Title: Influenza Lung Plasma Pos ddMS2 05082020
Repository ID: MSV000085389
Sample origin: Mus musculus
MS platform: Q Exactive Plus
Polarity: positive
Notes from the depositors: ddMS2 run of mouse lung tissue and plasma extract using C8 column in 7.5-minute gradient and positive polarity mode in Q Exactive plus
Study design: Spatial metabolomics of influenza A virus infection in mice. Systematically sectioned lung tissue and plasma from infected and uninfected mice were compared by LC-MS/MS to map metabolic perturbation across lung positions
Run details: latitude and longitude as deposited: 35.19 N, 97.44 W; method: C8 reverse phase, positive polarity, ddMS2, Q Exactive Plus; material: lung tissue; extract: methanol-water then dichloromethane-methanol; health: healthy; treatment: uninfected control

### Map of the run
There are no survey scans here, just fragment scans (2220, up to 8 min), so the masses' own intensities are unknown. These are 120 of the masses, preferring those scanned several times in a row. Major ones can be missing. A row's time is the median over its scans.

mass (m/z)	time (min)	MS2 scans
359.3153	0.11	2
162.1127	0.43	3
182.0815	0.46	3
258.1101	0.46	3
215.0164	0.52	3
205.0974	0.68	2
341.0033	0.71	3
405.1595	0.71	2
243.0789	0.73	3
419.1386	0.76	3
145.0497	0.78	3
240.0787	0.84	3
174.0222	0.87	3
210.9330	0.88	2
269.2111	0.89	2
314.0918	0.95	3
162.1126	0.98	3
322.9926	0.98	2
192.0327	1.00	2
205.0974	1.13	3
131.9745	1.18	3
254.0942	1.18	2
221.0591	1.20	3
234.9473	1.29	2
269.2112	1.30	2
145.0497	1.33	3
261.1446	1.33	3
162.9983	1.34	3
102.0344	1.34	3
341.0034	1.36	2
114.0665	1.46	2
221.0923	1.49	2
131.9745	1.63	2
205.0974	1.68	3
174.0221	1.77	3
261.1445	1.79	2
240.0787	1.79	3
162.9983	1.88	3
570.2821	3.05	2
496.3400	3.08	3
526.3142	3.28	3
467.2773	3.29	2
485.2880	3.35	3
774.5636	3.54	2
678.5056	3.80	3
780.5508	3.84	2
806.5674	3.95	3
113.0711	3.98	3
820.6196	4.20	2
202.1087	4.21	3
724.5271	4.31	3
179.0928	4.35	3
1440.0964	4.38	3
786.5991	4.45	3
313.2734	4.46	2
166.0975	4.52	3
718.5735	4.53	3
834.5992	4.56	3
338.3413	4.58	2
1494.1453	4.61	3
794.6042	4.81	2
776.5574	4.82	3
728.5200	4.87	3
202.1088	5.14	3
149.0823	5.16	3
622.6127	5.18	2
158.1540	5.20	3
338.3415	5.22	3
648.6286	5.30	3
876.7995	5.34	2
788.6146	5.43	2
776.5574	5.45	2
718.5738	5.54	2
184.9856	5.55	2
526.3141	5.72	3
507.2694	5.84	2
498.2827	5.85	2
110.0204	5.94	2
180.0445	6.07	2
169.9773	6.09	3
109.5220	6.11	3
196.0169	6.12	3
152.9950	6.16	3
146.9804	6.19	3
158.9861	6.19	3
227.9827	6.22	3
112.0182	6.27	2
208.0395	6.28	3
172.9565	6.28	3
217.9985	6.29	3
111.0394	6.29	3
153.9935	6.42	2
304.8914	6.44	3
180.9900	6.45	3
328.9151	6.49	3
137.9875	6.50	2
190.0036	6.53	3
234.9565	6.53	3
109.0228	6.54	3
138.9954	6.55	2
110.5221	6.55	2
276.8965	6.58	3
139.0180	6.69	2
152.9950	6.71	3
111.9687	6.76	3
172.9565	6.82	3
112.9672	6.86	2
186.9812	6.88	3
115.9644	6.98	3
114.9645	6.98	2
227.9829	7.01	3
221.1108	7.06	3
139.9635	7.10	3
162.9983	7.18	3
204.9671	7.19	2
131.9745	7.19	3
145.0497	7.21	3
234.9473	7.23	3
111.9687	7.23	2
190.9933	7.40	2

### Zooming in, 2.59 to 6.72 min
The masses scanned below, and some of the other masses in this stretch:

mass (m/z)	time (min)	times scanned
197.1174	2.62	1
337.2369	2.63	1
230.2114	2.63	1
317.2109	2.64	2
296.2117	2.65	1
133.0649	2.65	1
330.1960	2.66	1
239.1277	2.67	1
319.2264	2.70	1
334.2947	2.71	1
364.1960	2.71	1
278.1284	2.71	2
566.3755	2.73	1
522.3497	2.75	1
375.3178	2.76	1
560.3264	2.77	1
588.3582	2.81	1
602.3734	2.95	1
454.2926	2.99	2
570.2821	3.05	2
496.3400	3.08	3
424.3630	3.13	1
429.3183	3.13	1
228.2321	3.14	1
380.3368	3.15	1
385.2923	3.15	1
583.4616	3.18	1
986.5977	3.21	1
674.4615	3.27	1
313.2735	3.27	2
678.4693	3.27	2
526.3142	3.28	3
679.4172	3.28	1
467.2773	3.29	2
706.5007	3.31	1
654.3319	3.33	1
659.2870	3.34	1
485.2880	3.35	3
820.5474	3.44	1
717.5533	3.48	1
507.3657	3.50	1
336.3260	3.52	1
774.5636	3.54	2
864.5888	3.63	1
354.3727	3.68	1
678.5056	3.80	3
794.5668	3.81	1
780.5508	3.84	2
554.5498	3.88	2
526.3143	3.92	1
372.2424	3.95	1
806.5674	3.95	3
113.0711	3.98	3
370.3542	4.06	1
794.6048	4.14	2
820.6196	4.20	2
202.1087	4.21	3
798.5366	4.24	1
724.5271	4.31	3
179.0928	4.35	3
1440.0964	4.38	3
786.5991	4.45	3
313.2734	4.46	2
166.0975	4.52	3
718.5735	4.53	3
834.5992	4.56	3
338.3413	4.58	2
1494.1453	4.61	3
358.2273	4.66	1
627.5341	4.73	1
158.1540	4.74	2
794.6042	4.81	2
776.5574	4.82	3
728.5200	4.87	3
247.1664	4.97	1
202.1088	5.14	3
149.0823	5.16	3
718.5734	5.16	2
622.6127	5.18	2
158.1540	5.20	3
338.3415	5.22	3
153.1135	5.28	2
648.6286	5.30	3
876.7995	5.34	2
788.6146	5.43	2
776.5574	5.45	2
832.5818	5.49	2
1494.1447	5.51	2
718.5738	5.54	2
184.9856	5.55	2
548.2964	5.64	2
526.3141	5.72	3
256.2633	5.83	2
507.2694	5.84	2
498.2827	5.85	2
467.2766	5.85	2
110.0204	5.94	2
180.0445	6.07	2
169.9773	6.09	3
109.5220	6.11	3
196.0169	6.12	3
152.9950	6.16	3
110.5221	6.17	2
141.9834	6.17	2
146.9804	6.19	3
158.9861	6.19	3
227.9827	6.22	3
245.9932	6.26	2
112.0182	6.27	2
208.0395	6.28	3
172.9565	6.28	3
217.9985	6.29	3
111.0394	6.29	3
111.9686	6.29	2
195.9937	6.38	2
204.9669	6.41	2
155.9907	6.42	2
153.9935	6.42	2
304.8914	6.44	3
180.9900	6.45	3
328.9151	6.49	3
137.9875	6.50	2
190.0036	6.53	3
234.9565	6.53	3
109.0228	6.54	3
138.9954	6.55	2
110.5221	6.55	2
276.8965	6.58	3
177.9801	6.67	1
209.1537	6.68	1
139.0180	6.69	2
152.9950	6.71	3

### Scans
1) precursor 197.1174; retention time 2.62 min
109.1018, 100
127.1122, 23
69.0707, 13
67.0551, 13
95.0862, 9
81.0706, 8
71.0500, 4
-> Composition C11H17O3+; not identified further. (p = 0.94).
Annotated peaks:
- 127.1122 C8H15O+
- 109.1018 C8H13+
- 95.0862 C7H11+
- 81.0706 C6H9+
- 71.0500 C4H7O+
- 69.0707 C5H9+
- 67.0551 C5H7+

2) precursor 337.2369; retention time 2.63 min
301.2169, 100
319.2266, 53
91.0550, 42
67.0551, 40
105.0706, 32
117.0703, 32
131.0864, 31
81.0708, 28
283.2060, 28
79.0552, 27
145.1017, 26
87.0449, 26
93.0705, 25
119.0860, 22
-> Composition C20H33O4+; not identified further. (p = 1.00).
Annotated peaks:
- 301.2169 C20H29O2+
- 283.2060 C20H27O+
- 145.1017 C11H13+
- 131.0864 C10H11+
- 119.0860 C9H11+
- 117.0703 C9H9+
- 105.0706 C8H9+
- 93.0705 C7H9+
- 91.0550 C7H7+
- 87.0449 C4H7O2+
- 81.0708 C6H9+
- 79.0552 C6H7+
- 67.0551 C5H7+

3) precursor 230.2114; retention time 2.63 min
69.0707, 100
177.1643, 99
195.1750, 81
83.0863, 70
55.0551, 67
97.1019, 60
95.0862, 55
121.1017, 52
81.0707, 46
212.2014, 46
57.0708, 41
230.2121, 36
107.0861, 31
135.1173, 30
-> Ion C13H28NO2+, likely [M+H]+ of C13H27NO2; structure open. (p = 0.82). Class: Fatty Acyls.
Annotated peaks:
- 230.2121 precursor
- 212.2014 C13H26NO+
- 195.1750 C13H23O+
- 177.1643 C13H21+
- 135.1173 C10H15+
- 121.1017 C9H13+
- 107.0861 C8H11+
- 97.1019 C7H13+
- 95.0862 C7H11+
- 83.0863 C6H11+
- 81.0707 C6H9+
- 69.0707 C5H9+
- 57.0708 C4H9+
- 55.0551 C4H7+
Possible structures for C13H27NO2 [M+H]+ (probability):
- 7% NC(=O)CCCCCCCCCCCCO (in silico)
- 5% 13-amino-tridecanoic acid, NCCCCCCCCCCCCC(=O)O
- 5% 12-aminotridecanoic acid, CC(N)CCCCCCCCCCC(=O)O
- 83% other

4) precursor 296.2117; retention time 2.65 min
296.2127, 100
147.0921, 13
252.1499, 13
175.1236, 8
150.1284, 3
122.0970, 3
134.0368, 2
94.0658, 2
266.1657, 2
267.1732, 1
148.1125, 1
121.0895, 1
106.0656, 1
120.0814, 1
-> Ion C19H26N3+, likely [M+H]+ of C19H25N3; structure open. (p = 1.00).
Annotated peaks:
- 296.2127 precursor
- 266.1657 C17H20N3+
- 252.1499 C16H18N3+
- 175.1236 C11H15N2+
- 150.1284 C10H16N+
- 148.1125 C10H14N+
- 147.0921 C9H11N2+
- 122.0970 C8H12N+
- 120.0814 C8H10N+
- 106.0656 C7H8N+
- 94.0658 C6H8N+
Possible structures for C19H25N3 [M+H]+ (probability):
- 17% CCNc1ccc(C(=N)c2ccc(N(CC)CC)cc2)cc1 (in silico)
- 11% CCN(CC)c1ccc(C(=N)c2ccc(N(C)C)cc2)cc1
- 72% other

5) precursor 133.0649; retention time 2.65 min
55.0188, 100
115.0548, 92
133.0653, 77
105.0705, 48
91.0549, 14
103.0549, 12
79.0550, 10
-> Level 2: cinnamaldehyde | C9H8O | [M+H]+ | O=CC=Cc1ccccc1. Compound class: Phenylpropanoids and polyketides > Cinnamaldehydes.
Annotated peaks:
- 133.0653 precursor
- 115.0548 C9H7+
- 105.0705 C8H9+
- 103.0549 C8H7+
- 91.0549 C7H7+ benzyl/tropylium
- 79.0550 C6H7+ (*c1ccccc1)
- 55.0188 C3H3O+

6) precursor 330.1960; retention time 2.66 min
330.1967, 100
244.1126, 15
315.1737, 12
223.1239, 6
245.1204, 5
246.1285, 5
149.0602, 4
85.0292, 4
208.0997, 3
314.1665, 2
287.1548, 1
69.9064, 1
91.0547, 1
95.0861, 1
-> [M+H]+ of C22H23N3; best candidate, uncertain: new fuchsin free base, CC1=CC(=C(c2ccc(N)c(C)c2)c2ccc(N)c(C)c2)C=CC1=N. (p = 0.58). Class: Benzene and substituted derivatives.
Annotated peaks:
- 330.1967 precursor
- 315.1737 C21H21N3+•
- 314.1665 C21H20N3+
- 287.1548 C20H19N2+
- 246.1285 C18H16N+
- 245.1204 C18H15N+•
- 244.1126 C18H14N+
- 223.1239 C15H15N2+
- 95.0861 C7H11+
- 91.0547 C7H7+
Possible structures for C22H23N3 [M+H]+ (probability):
- 58% new fuchsin free base, CC1=CC(=C(c2ccc(N)c(C)c2)c2ccc(N)c(C)c2)C=CC1=N
- 42% other

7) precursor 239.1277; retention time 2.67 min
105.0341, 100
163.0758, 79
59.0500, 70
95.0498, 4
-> Ion C13H19O4+, likely [M+H]+ of C13H18O4; structure open. (p = 0.98).
Annotated peaks:
- 163.0758 C10H11O2+
- 105.0341 C7H5O+
- 95.0498 C6H7O+
- 59.0500 C3H7O+
Possible structures for C13H18O4 [M+H]+ (probability):
- 14% 2-[2-(2-methoxyethoxy)ethoxy]-1-phenylethanone, COCCOCCOCC(=O)c1ccccc1
- 9% 1-(2-hydroxypropoxy)propan-2-yl benzoate, CC(O)COCC(C)OC(=O)c1ccccc1
- 77% other

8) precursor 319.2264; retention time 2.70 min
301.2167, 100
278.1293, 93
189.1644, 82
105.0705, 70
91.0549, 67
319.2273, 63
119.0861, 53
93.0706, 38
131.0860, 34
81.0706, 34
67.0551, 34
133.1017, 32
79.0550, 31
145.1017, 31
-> Composition C20H31O3+; not identified further. (p = 1.00).
Annotated peaks:
- 319.2273 precursor
- 301.2167 C20H29O2+
- 189.1644 C14H21+
- 145.1017 C11H13+
- 133.1017 C10H13+
- 131.0860 C10H11+
- 119.0861 C9H11+
- 105.0705 C8H9+
- 93.0706 C7H9+
- 91.0549 C7H7+
- 81.0706 C6H9+
- 79.0550 C6H7+
- 67.0551 C5H7+
Possible structures for C20H32O4 [M+H-H2O]+ (probability):
- 11% CCCCCC(O)C=CC1CCC(O)C1CC#CCCCC(=O)O
- 89% other

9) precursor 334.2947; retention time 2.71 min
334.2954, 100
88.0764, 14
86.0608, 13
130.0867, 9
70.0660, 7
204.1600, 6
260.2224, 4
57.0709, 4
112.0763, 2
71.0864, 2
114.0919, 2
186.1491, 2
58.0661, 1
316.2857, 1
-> Composition C18H40NO4+; not identified further. (p = 1.00).
Annotated peaks:
- 334.2954 precursor
- 316.2857 C18H38NO3+
- 260.2224 C14H30NO3+
- 204.1600 C10H22NO3+
- 130.0867 C6H12NO2+
- 114.0919 C6H12NO+
- 112.0763 C6H10NO+
- 88.0764 C4H10NO+
- 86.0608 C4H8NO+
- 71.0864 C5H11+
- 70.0660 C4H8N+
- 58.0661 C3H8N+
- 57.0709 C4H9+

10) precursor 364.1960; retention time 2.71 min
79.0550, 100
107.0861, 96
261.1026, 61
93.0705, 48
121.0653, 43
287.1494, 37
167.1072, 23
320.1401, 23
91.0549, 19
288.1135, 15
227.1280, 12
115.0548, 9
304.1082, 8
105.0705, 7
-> Ion C16H30NO8+, likely [M+NH4]+ of C16H26O8; structure open. (p = 0.98). Class: Carboxylic acids and derivatives.
Annotated peaks:
- 287.1494 C14H23O6+
- 167.1072 C10H15O2+
- 121.0653 C8H9O+
- 115.0548 C9H7+
- 107.0861 C8H11+
- 105.0705 C8H9+
- 93.0705 C7H9+
- 91.0549 C7H7+
- 79.0550 C6H7+
Possible structures for C16H26O8 [M+NH4]+ (probability):
- 17% 3,6,8-triacetyloxyoctyl acetate, CC(=O)OCCC(CCC(CCOC(C)=O)OC(C)=O)OC(C)=O
- 9% [6-acetyloxy-2,5-bis(acetyloxymethyl)hexyl] acetate, CC(=O)OCC(CCC(COC(C)=O)COC(C)=O)COC(C)=O
- 8% 2,7,8-triacetyloxyoctyl acetate, CC(=O)OCC(CCCCC(COC(C)=O)OC(C)=O)OC(C)=O
- 8% (3,5,6-triacetyloxy-2-methylheptyl) acetate, CC(=O)OCC(C)C(CC(OC(C)=O)C(C)OC(C)=O)OC(C)=O
- 58% other

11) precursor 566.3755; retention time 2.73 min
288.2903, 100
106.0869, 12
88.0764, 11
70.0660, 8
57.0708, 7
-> Small ions: 106.0869 C4H12NO2+, 88.0764 C4H10NO+, 70.0660 C4H8N+, 57.0708 C4H9+.

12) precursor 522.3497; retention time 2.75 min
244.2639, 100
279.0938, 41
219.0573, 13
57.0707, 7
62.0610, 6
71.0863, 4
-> Small ions: 62.0610 C2H8NO+, 57.0707 C4H9+.

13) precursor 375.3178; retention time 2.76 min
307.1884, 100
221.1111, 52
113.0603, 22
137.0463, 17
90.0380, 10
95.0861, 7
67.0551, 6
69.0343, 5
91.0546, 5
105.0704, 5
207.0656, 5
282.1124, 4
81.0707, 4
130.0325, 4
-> Small ions: 113.0603 C6H9O2+, 95.0861 C7H11+, 67.0551 C5H7+.

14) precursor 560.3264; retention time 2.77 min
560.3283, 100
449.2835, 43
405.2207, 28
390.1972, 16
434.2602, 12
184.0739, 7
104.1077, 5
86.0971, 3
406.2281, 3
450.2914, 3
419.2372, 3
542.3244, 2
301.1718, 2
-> Small ions: 104.1077 C5H14NO+, 86.0971 C5H12N+. Tentative formulas, best first: C28H52NO6P2+ 0.25.

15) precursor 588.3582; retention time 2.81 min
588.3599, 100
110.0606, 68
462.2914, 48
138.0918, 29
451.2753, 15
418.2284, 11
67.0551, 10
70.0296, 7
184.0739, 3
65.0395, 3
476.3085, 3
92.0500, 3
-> Small ions: 110.0606 C6H8NO+, 70.0296 C3H4NO+, 67.0551 C5H7+. Tentative formulas, best first: C39H46N3O2+ 0.21.

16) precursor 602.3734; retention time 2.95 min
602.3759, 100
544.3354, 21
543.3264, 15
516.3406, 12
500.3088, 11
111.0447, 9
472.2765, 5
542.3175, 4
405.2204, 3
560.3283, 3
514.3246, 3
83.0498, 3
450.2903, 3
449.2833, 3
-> Neutral losses: C3H6 to 560.3283. Small ions: 111.0447 C6H7O2+, 83.0498 C5H7O+. Tentative formulas, best first: C31H58NO6P2+ 0.31.

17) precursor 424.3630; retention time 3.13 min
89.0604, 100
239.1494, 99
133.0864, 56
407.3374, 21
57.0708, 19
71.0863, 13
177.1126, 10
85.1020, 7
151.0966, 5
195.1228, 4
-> Likely Laureth-5, CCCCCCCCCCCCOCCOCCOCCOCCOCCO or a close isomer (C22H46O6, [M+NH4]+). (p = 0.76). Class: Organooxygen compounds.
Annotated peaks:
- 407.3374 C22H47O6+
- 239.1494 C10H23O6+
- 151.0966 C6H15O4+
- 85.1020 C6H13+
- 71.0863 C5H11+
- 57.0708 C4H9+
Possible structures for C22H46O6 [M+NH4]+ (probability):
- 48% Laureth-5, CCCCCCCCCCCCOCCOCCOCCOCCOCCO
- 17% CCCCCCCCCCC(C)OCCOCCOCCOCCOCCO
- 9% CCCCCCCCCC(CC)OCCOCCOCCOCCOCCO
- 4% CCCCCCCC(CCCC)OCCOCCOCCOCCOCCO
- 22% other

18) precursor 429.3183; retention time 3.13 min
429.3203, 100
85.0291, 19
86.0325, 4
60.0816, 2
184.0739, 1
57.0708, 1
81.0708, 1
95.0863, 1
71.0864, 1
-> Appears at about the same time as scan 17, and the two masses fit one molecule, C22H46O6, as [M+NH4]+ there and [M+Na]+ here. Likely Laureth-5, CCCCCCCCCCCCOCCOCCOCCOCCOCCO or a close isomer (C22H46O6, [M+Na]+). (p = 0.73). Class: Organooxygen compounds. Another ion of the same compound would help confirm this.
Annotated peaks:
- 429.3203 precursor
- 95.0863 C7H11+
- 85.0291 C4H5O2+
- 81.0708 C6H9+
- 71.0864 C5H11+
- 57.0708 C4H9+

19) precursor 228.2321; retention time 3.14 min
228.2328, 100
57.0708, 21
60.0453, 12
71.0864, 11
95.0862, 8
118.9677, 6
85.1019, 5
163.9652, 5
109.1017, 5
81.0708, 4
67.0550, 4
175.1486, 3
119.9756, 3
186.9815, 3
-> Ion C14H30NO+, likely [M+H]+ of C14H29NO; structure open. (p = 0.82).
Annotated peaks:
- 228.2328 precursor
- 109.1017 C8H13+
- 95.0862 C7H11+
- 85.1019 C6H13+
- 81.0708 C6H9+
- 71.0864 C5H11+
- 67.0550 C5H7+
- 60.0453 C2H6NO+
- 57.0708 C4H9+
Possible structures for C14H29NO [M+H]+ (probability):
- 48% N-dodecylacetamide, CCCCCCCCCCCCNC(C)=O
- 52% other

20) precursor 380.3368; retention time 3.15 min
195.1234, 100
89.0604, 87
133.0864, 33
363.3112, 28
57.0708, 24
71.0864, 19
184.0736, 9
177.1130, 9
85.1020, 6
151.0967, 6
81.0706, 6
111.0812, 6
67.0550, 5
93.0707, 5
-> Likely 3,6,9,12-Tetraoxatetracosan-1-ol, CCCCCCCCCCCCOCCOCCOCCOCCO or a close isomer (C20H42O5, [M+NH4]+). (p = 0.76). Class: Organooxygen compounds.
Annotated peaks:
- 363.3112 C20H43O5+
- 195.1234 C8H19O5+
- 151.0967 C6H15O4+
- 111.0812 C7H11O+
- 93.0707 C7H9+
- 85.1020 C6H13+
- 81.0706 C6H9+
- 71.0864 C5H11+
- 67.0550 C5H7+
- 57.0708 C4H9+

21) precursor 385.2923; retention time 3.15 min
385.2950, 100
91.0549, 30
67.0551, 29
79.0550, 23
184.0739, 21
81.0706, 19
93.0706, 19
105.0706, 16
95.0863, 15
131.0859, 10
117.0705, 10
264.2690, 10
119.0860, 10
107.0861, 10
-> Comes out with scan 20, and the two masses fit one molecule, C20H42O5, as [M+NH4]+ there and [M+Na]+ here. Without that clue: Small ions: 131.0859 C10H11+, 119.0860 C9H11+, 117.0705 C9H9+, 107.0861 C8H11+, 105.0706 C8H9+, 95.0863 C7H11+, 93.0706 C7H9+, 91.0549 C7H7+, 81.0706 C6H9+, 79.0550 C6H7+, 67.0551 C5H7+. Often a marker: 91.0549 (benzyl or tropylium); isomers are possible.

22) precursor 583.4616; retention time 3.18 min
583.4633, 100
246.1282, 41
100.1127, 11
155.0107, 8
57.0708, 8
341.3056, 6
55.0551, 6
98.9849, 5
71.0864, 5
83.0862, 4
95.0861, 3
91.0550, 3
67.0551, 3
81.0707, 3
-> Small ions: 100.1127 C6H14N+, 95.0861 C7H11+, 91.0550 C7H7+, 83.0862 C6H11+, 81.0707 C6H9+, 71.0864 C5H11+, 67.0551 C5H7+, 57.0708 C4H9+, 55.0551 C4H7+.

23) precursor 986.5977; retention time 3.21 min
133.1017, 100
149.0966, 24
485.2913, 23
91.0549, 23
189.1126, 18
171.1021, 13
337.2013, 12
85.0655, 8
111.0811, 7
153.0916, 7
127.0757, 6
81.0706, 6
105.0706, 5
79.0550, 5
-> Likely CCCc1ccc(C2OC(C(O)CO)C3OC(c4ccc(CCC)cc4)OC(CCC)C3O2)cc1 (C29H40O6, [2M+NH4]+). (p = 0.75). Class: Benzene and substituted derivatives. Another ion of the same compound would help confirm this.
Annotated peaks:
- 485.2913 C29H41O6+
- 189.1126 C9H17O4+
- 171.1021 C9H15O3+
- 153.0916 C9H13O2+
- 149.0966 C10H13O+
- 133.1017 C10H13+
- 127.0757 C7H11O2+
- 111.0811 C7H11O+
- 105.0706 C8H9+
- 91.0549 C7H7+ benzyl/tropylium
- 85.0655 C5H9O+
- 81.0706 C6H9+
- 79.0550 C6H7+

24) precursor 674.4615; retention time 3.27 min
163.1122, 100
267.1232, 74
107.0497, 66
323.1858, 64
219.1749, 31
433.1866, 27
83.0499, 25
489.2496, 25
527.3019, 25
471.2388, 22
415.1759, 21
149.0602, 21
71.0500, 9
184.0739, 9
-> Likely CC(C)(C)c1cc(CCC(=O)OCC(CO)(CO)COC(=O)CCc2cc(C(C)(C)C)c(O)c(C(C)(C)C)c2)cc(C(C)(C)C)c1O (C39H60O8, [M+NH4]+). (p = 0.76). Class: Benzene and substituted derivatives.
Annotated peaks:
- 489.2496 C27H37O8+
- 433.1866 C23H29O8+
- 323.1858 C18H27O5+
- 267.1232 C14H19O5+
- 219.1749 C15H23O+ (*Cc1cc(C(C)(C)C)c(O)c(C(C)(C)C)c1)
- 163.1122 C11H15O+
- 149.0602 C9H9O2+
- 107.0497 C7H7O+ hydroxybenzyl
- 83.0499 C5H7O+
- 71.0500 C4H7O+
Possible structures for C39H60O8 [M+NH4]+ (probability):
- 76% CC(C)(C)c1cc(CCC(=O)OCC(CO)(CO)COC(=O)CCc2cc(C(C)(C)C)c(O)c(C(C)(C)C)c2)cc(C(C)(C)C)c1O
- 24% other

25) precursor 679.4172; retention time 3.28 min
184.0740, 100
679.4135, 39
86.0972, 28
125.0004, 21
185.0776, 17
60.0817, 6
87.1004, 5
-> Comes out with scan 24, and the two masses fit one molecule, C39H60O8, as [M+NH4]+ there and [M+Na]+ here. Going by this scan only: Small ions: 86.0972 C5H12N+, 60.0817 C3H10N+.

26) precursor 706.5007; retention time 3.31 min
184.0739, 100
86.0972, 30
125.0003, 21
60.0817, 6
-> Tentative formulas, best first: C37H73NO9P+ 0.84. Top candidate: [M+H]+ of C37H72NO9P. Assuming C37H73NO9P+: fragments: 184.0739 C5H15NO4P+, 125.0003 C2H6O4P+, 86.0972 C5H12N+, 60.0817 C3H10N+.

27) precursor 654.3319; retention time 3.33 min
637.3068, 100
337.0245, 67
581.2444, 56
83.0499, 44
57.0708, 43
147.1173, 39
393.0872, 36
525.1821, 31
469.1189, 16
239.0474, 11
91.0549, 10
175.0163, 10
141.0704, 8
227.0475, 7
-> [M+NH4]+ of C33H50O8P2; best candidate, uncertain: CC(C)(C)c1ccc(OP2(=O)OCC3(CO2)COP(=O)(Oc2ccc(C(C)(C)C)cc2C(C)(C)C)OC3)c(C(C)(C)C)c1. (p = 0.51).
Annotated peaks:
- 637.3068 C33H51O8P2+
- 581.2444 C29H43O8P2+
- 525.1821 C25H35O8P2+
- 469.1189 C21H27O8P2+
- 393.0872 C15H23O8P2+
- 337.0245 C11H15O8P2+
- 239.0474 C11H12O4P+
- 227.0475 C10H12O4P+
- 175.0163 C6H8O4P+
- 147.1173 C11H15+
- 141.0704 C11H9+
- 91.0549 C7H7+
- 83.0499 C5H7O+
- 57.0708 C4H9+
Possible structures for C33H50O8P2 [M+NH4]+ (probability):
- 51% CC(C)(C)c1ccc(OP2(=O)OCC3(CO2)COP(=O)(Oc2ccc(C(C)(C)C)cc2C(C)(C)C)OC3)c(C(C)(C)C)c1
- 49% other

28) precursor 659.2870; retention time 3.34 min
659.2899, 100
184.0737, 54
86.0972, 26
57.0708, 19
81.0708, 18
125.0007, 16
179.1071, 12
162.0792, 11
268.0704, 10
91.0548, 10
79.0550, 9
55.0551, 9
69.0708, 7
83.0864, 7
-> Appears at about the same time as scan 27, and the two masses fit one molecule, C33H50O8P2, as [M+NH4]+ there and [M+Na]+ here. Going by this scan only: Small ions: 91.0548 C7H7+, 86.0972 C5H12N+, 83.0864 C6H11+, 81.0708 C6H9+, 79.0550 C6H7+, 69.0708 C5H9+, 57.0708 C4H9+, 55.0551 C4H7+. Often a marker: 91.0548 (benzyl or tropylium); isomers are possible.

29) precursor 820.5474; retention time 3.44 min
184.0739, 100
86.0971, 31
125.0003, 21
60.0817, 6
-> Small ions: 86.0971 C5H12N+, 60.0817 C3H10N+.

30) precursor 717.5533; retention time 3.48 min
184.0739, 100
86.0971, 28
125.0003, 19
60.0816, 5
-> Best ion formula, uncertain: C39H78N2O7P+.
Annotated peaks:
- 184.0739 C5H15NO4P+
- 125.0003 C2H6O4P+
- 86.0971 C5H12N+
- 60.0816 C3H10N+

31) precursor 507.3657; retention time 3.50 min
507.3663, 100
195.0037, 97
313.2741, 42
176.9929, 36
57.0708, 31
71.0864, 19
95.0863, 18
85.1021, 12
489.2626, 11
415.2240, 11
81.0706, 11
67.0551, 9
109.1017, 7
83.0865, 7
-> Best ion formula, uncertain: C28H52NaO6+. Another ion of the same compound would help confirm this.

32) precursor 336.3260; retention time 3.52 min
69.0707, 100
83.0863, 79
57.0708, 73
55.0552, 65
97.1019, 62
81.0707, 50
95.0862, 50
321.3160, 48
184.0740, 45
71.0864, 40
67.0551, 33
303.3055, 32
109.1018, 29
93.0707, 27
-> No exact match. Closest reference: FA 22:1 amide ([M+H]+ 338.3417), shifted by -2.0157 (-H2). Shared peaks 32, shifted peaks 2. Likely C22H41NO, observed as [M+H]+. Most simply two fewer hydrogens (one more ring or double bond), position undetermined. The formula is firmer than the structure.
Annotated peaks:
- 109.1018 C8H13+
- 97.1019 C7H13+
- 95.0862 C7H11+
- 93.0707 C7H9+
- 83.0863 C6H11+
- 81.0707 C6H9+
- 71.0864 C5H11+
- 69.0707 C5H9+
- 67.0551 C5H7+
- 57.0708 C4H9+
- 55.0552 C4H7+

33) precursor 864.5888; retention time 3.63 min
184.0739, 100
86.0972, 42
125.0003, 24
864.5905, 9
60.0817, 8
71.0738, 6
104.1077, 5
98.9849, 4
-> Best ion formula, uncertain: C52H83NO7P+. Another ion of the same compound would help confirm this. (p = 0.69).
Annotated peaks:
- 864.5905 precursor
- 184.0739 C5H15NO4P+
- 125.0003 C2H6O4P+
- 104.1077 C5H14NO+
- 98.9849 H4O4P+
- 86.0972 C5H12N+
- 60.0817 C3H10N+

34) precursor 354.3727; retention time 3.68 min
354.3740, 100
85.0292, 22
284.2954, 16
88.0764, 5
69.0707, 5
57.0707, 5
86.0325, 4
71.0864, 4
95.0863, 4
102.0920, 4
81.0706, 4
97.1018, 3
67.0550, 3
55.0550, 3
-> Composition C23H48NO+; not identified further. (p = 1.00). Class: Fatty Acyls.
Annotated peaks:
- 354.3740 precursor
- 284.2954 C18H38NO+
- 102.0920 C5H12NO+
- 97.1018 C7H13+
- 95.0863 C7H11+
- 88.0764 C4H10NO+
- 81.0706 C6H9+
- 71.0864 C5H11+
- 69.0707 C5H9+
- 67.0550 C5H7+
- 57.0707 C4H9+
- 55.0550 C4H7+

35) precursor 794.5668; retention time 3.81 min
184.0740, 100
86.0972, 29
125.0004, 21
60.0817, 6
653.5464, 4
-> Best ion formula, uncertain: C45H81NO8P+. (p = 0.62).
Annotated peaks:
- 184.0740 C5H15NO4P+
- 125.0004 C2H6O4P+
- 86.0972 C5H12N+
- 60.0817 C3H10N+

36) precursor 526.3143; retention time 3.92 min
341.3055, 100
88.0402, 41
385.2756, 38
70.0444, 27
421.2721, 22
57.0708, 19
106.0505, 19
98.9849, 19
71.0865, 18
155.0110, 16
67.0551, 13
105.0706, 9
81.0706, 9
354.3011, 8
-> Tentatively the lipid LPS 18:0 (C24H48NO9P, [M+H]+). (p = 0.55).
Annotated peaks:
- 421.2721 C21H42O6P+
- 354.3011 C21H40NO3+
- 341.3055 C21H41O3+
- 155.0110 C3H8O5P+
- 106.0505 C3H8NO3+
- 105.0706 C8H9+
- 98.9849 H4O4P+
- 88.0402 C3H6NO2+
- 81.0706 C6H9+
- 71.0865 C5H11+
- 67.0551 C5H7+
- 57.0708 C4H9+

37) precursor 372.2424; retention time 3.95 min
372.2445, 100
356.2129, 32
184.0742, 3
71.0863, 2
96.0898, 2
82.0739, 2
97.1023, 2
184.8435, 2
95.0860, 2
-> Best ion formula, uncertain: C25H30N3+. (p = 0.66).
Annotated peaks:
- 372.2445 precursor
- 356.2129 C24H26N3+
- 97.1023 C7H13+
- 95.0860 C7H11+
- 71.0863 C5H11+

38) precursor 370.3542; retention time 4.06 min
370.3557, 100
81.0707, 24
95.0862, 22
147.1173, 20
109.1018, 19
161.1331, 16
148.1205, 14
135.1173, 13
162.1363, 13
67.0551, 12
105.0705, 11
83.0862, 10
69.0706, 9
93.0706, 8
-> Composition C27H45+; not identified further. (p = 0.98) Class: Steroids and steroid derivatives. What was isolated is the M+1 isotope of that ion.

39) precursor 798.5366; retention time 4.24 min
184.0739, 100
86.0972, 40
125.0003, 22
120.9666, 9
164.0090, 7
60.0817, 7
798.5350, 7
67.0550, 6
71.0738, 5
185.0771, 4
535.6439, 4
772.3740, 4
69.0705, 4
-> Small ions: 86.0972 C5H12N+, 67.0550 C5H7+, 60.0817 C3H10N+.

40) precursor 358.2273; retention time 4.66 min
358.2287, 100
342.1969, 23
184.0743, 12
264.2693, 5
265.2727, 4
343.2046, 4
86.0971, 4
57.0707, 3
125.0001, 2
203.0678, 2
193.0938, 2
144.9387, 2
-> Small ions: 86.0971 C5H12N+, 57.0707 C4H9+.

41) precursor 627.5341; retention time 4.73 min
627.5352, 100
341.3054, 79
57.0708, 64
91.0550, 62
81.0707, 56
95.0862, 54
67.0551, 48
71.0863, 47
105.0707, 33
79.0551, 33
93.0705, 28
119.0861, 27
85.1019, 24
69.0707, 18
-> Best ion formula, uncertain: C41H71O4+. (p = 0.51).
Annotated peaks:
- 627.5352 precursor
- 119.0861 C9H11+
- 105.0707 C8H9+
- 95.0862 C7H11+
- 93.0705 C7H9+
- 91.0550 C7H7+
- 85.1019 C6H13+
- 81.0707 C6H9+
- 79.0551 C6H7+
- 71.0863 C5H11+
- 69.0707 C5H9+
- 67.0551 C5H7+
- 57.0708 C4H9+

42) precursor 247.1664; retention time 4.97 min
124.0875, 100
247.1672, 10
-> Best ion formula, uncertain: C12H19N6+. (p = 0.74).
Annotated peaks:
- 247.1672 precursor
- 124.0875 C6H10N3+

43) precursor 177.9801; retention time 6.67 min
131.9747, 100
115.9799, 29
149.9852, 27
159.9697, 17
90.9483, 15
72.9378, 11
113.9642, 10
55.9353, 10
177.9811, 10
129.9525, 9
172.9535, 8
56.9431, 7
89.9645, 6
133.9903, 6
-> Likely inorganic or metal-containing ion. (p = 0.80)

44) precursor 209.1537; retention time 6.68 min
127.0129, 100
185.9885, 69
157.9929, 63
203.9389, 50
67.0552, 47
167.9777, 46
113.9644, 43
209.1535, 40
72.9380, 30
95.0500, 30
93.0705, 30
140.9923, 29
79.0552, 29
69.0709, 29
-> Small ions: 95.0500 C6H7O+, 93.0705 C7H9+, 79.0552 C6H7+, 69.0709 C5H9+, 67.0552 C5H7+.

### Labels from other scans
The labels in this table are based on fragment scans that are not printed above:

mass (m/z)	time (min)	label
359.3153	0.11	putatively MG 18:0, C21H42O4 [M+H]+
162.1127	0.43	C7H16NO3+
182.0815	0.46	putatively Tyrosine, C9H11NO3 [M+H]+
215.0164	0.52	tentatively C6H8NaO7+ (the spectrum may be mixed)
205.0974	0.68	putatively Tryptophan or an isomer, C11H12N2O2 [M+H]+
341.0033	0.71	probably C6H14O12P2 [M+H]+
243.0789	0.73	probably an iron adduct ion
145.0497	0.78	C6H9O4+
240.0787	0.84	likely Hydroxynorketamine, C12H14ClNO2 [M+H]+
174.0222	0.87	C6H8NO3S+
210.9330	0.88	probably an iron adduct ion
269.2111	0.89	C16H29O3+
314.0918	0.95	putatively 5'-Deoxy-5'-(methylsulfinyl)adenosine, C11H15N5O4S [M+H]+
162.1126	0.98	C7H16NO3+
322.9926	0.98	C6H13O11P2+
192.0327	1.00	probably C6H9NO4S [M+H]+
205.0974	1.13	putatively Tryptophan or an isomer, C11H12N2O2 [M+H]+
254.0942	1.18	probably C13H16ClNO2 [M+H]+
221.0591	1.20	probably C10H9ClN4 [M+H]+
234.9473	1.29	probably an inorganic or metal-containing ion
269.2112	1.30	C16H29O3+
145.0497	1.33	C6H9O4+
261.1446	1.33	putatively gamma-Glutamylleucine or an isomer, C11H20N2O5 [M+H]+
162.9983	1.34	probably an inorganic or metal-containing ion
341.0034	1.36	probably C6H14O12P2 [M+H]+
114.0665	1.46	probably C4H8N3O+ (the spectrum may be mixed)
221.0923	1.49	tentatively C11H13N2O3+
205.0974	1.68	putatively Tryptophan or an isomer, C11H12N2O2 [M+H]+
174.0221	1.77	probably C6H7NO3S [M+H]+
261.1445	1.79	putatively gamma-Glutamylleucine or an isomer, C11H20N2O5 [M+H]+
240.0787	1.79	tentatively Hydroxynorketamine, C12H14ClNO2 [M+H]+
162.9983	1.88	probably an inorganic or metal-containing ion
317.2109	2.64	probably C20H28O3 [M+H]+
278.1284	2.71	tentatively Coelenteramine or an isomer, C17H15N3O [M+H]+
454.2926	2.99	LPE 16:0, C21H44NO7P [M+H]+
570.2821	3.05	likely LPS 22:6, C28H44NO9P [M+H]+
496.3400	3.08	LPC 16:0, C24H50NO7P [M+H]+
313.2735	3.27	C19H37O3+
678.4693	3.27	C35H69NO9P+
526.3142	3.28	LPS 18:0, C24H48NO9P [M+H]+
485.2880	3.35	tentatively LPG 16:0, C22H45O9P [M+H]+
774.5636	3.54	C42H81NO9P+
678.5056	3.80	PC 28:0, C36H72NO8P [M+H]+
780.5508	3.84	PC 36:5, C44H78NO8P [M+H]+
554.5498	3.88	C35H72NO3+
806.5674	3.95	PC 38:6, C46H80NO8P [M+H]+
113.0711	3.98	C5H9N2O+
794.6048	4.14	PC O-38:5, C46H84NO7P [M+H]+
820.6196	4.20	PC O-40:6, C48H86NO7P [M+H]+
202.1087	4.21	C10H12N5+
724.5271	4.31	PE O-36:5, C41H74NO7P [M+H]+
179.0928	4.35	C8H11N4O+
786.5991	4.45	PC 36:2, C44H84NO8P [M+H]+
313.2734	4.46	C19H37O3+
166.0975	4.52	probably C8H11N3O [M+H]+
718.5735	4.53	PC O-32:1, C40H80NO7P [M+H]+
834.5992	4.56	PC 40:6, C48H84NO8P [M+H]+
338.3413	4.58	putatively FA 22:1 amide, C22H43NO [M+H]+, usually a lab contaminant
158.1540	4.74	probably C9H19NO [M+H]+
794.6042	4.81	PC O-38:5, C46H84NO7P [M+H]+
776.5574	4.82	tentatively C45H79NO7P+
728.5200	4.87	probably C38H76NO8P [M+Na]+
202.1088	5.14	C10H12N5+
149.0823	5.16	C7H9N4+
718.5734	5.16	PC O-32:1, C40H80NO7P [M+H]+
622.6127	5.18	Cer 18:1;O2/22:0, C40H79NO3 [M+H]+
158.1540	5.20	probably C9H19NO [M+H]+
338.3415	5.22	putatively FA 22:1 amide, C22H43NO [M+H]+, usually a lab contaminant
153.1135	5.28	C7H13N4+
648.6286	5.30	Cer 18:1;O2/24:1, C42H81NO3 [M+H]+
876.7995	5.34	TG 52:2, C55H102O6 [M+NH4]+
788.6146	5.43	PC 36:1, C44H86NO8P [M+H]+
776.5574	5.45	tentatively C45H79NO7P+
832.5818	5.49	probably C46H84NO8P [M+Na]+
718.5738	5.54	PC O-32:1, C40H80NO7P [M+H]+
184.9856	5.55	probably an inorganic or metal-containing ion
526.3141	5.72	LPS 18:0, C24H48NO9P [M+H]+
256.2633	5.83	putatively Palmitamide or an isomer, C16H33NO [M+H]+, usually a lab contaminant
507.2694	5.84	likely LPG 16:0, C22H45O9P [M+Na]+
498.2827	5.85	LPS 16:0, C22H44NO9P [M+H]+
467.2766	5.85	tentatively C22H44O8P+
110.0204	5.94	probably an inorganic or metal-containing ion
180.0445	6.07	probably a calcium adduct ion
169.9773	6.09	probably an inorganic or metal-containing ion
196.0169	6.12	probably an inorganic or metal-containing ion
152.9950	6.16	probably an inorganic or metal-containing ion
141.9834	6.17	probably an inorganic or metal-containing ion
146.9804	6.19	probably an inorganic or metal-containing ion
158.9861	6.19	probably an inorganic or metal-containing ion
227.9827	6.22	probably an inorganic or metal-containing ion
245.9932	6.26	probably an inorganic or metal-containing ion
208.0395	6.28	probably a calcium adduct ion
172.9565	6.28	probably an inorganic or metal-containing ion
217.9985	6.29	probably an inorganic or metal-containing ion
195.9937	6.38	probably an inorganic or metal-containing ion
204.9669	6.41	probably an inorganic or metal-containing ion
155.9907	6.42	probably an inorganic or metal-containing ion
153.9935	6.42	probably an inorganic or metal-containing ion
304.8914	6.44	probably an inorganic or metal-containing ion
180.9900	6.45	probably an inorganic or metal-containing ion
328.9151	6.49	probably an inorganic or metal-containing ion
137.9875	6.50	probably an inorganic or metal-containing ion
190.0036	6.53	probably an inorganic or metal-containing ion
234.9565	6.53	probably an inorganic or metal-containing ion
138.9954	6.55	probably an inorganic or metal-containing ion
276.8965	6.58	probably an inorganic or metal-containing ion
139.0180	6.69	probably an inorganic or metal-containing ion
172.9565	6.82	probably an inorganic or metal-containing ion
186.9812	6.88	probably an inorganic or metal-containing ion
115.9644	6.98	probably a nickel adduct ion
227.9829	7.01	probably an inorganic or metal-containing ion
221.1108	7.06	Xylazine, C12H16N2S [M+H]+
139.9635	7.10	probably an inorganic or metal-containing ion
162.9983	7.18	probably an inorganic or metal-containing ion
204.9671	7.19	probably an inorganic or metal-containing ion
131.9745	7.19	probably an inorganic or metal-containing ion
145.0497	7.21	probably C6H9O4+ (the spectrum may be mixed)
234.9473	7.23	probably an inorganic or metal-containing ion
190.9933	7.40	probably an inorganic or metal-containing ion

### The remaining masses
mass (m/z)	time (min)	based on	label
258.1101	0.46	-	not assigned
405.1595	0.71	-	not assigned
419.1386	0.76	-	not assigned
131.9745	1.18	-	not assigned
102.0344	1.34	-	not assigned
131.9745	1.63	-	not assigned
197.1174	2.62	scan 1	C11H17O3+
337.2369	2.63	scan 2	C20H33O4+
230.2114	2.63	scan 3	probably C13H27NO2 [M+H]+
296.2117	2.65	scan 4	probably C19H25N3 [M+H]+
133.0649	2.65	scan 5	putatively cinnamaldehyde, C9H8O [M+H]+
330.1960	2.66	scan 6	tentatively new fuchsin free base, C22H23N3 [M+H]+, usually a lab contaminant
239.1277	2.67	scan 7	probably C13H18O4 [M+H]+
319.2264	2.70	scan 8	C20H31O3+
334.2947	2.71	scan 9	C18H40NO4+
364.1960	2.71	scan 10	probably C16H26O8 [M+NH4]+
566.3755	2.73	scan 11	not assigned
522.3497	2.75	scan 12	not assigned
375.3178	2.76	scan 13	not assigned
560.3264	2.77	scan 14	not assigned
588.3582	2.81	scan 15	not assigned
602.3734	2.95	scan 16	not assigned
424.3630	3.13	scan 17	likely Laureth-5 or an isomer, C22H46O6 [M+NH4]+, usually a lab contaminant
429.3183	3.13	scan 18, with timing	probably [M+Na]+ of the molecule that gives 424.3630 (likely Laureth-5 or an isomer), usually a lab contaminant
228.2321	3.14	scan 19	probably C14H29NO [M+H]+
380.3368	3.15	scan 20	likely 3,6,9,12-Tetraoxatetracosan-1-ol or an isomer, C20H42O5 [M+NH4]+, usually a lab contaminant
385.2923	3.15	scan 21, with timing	probably [M+Na]+ of the molecule that gives 380.3368 (likely 3,6,9,12-Tetraoxatetracosan-1-ol or an isomer), usually a lab contaminant
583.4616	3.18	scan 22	not assigned
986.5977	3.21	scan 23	likely CCCc1ccc(C2OC(C(O)CO)C3OC(c4ccc(CCC)cc4)OC(CCC)C3O2)cc1, C29H40O6 [2M+NH4]+
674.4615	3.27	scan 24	likely CC(C)(C)c1cc(CCC(=O)OCC(CO)(CO)COC(=O)CCc2cc(C(C)(C)C)c(O)c(C(C)(C)C)c2)cc(C(C)(C)C)c1O, C39H60O8 [M+NH4]+, usually a lab contaminant
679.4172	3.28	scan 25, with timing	probably [M+Na]+ of the molecule that gives 674.4615 (C39H60O8), usually a lab contaminant
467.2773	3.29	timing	probably [M+H-H2O]+ of the molecule that gives 485.2880 (tentatively LPG 16:0)
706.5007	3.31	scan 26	not assigned
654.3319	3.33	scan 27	tentatively CC(C)(C)c1ccc(OP2(=O)OCC3(CO2)COP(=O)(Oc2ccc(C(C)(C)C)cc2C(C)(C)C)OC3)c(C(C)(C)C)c1, C33H50O8P2 [M+NH4]+, usually a lab contaminant
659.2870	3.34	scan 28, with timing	probably [M+Na]+ of the molecule that gives 654.3319 (C33H50O8P2), usually a lab contaminant
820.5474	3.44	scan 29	not assigned
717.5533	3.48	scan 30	tentatively C39H78N2O7P+
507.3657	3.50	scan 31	tentatively C28H52NaO6+
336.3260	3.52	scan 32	probably C22H41NO [M+H]+
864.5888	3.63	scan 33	tentatively C52H83NO7P+
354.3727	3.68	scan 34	C23H48NO+
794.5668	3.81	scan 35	tentatively C45H81NO8P+
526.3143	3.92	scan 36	tentatively LPS 18:0, C24H48NO9P [M+H]+
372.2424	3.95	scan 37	tentatively C25H30N3+
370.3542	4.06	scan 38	perhaps an isotope peak of C27H45+
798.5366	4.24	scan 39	not assigned
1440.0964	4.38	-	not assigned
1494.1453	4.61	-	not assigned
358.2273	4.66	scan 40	not assigned
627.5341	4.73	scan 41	tentatively C41H71O4+
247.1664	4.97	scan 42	tentatively C12H19N6+
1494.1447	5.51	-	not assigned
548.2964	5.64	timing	probably [M+Na]+ of the molecule that gives 526.3141 (LPS 18:0)
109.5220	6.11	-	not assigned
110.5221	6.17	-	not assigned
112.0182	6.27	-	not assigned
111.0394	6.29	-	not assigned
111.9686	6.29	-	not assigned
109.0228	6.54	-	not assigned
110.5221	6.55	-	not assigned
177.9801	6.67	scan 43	probably an inorganic or metal-containing ion
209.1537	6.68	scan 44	not assigned
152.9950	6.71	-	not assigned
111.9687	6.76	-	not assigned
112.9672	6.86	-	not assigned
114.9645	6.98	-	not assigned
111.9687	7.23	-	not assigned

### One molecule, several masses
- At 3.13 min, 2 masses probably come from one molecule, likely Laureth-5 or an isomer (C22H46O6), usually a lab contaminant: 424.3630 [M+NH4]+ and 429.3183 [M+Na]+.
- At 3.15 min, 2 masses probably come from one molecule, likely 3,6,9,12-Tetraoxatetracosan-1-ol or an isomer (C20H42O5), usually a lab contaminant: 380.3368 [M+NH4]+ and 385.2923 [M+Na]+.
- At 3.27 min, 2 masses probably come from one molecule, likely CC(C)(C)c1cc(CCC(=O)OCC(CO)(CO)COC(=O)CCc2cc(C(C)(C)C)c(O)c(C(C)(C)C)c2)cc(C(C)(C)C)c1O (C39H60O8), usually a lab contaminant: 674.4615 [M+NH4]+ and 679.4172 [M+Na]+.
- At 3.33 min, 2 masses probably come from one molecule, tentatively CC(C)(C)c1ccc(OP2(=O)OCC3(CO2)COP(=O)(Oc2ccc(C(C)(C)C)cc2C(C)(C)C)OC3)c(C(C)(C)C)c1 (C33H50O8P2), usually a lab contaminant: 654.3319 [M+NH4]+ and 659.2870 [M+Na]+.
- At 3.35 min, 2 masses probably come from one molecule, tentatively LPG 16:0 (C22H45O9P): 485.2880 [M+H]+ and 467.2773 [M+H-H2O]+.
- At 5.72 min, 2 masses probably come from one molecule, LPS 18:0 (C24H48NO9P): 526.3141 [M+H]+ and 548.2964 [M+Na]+.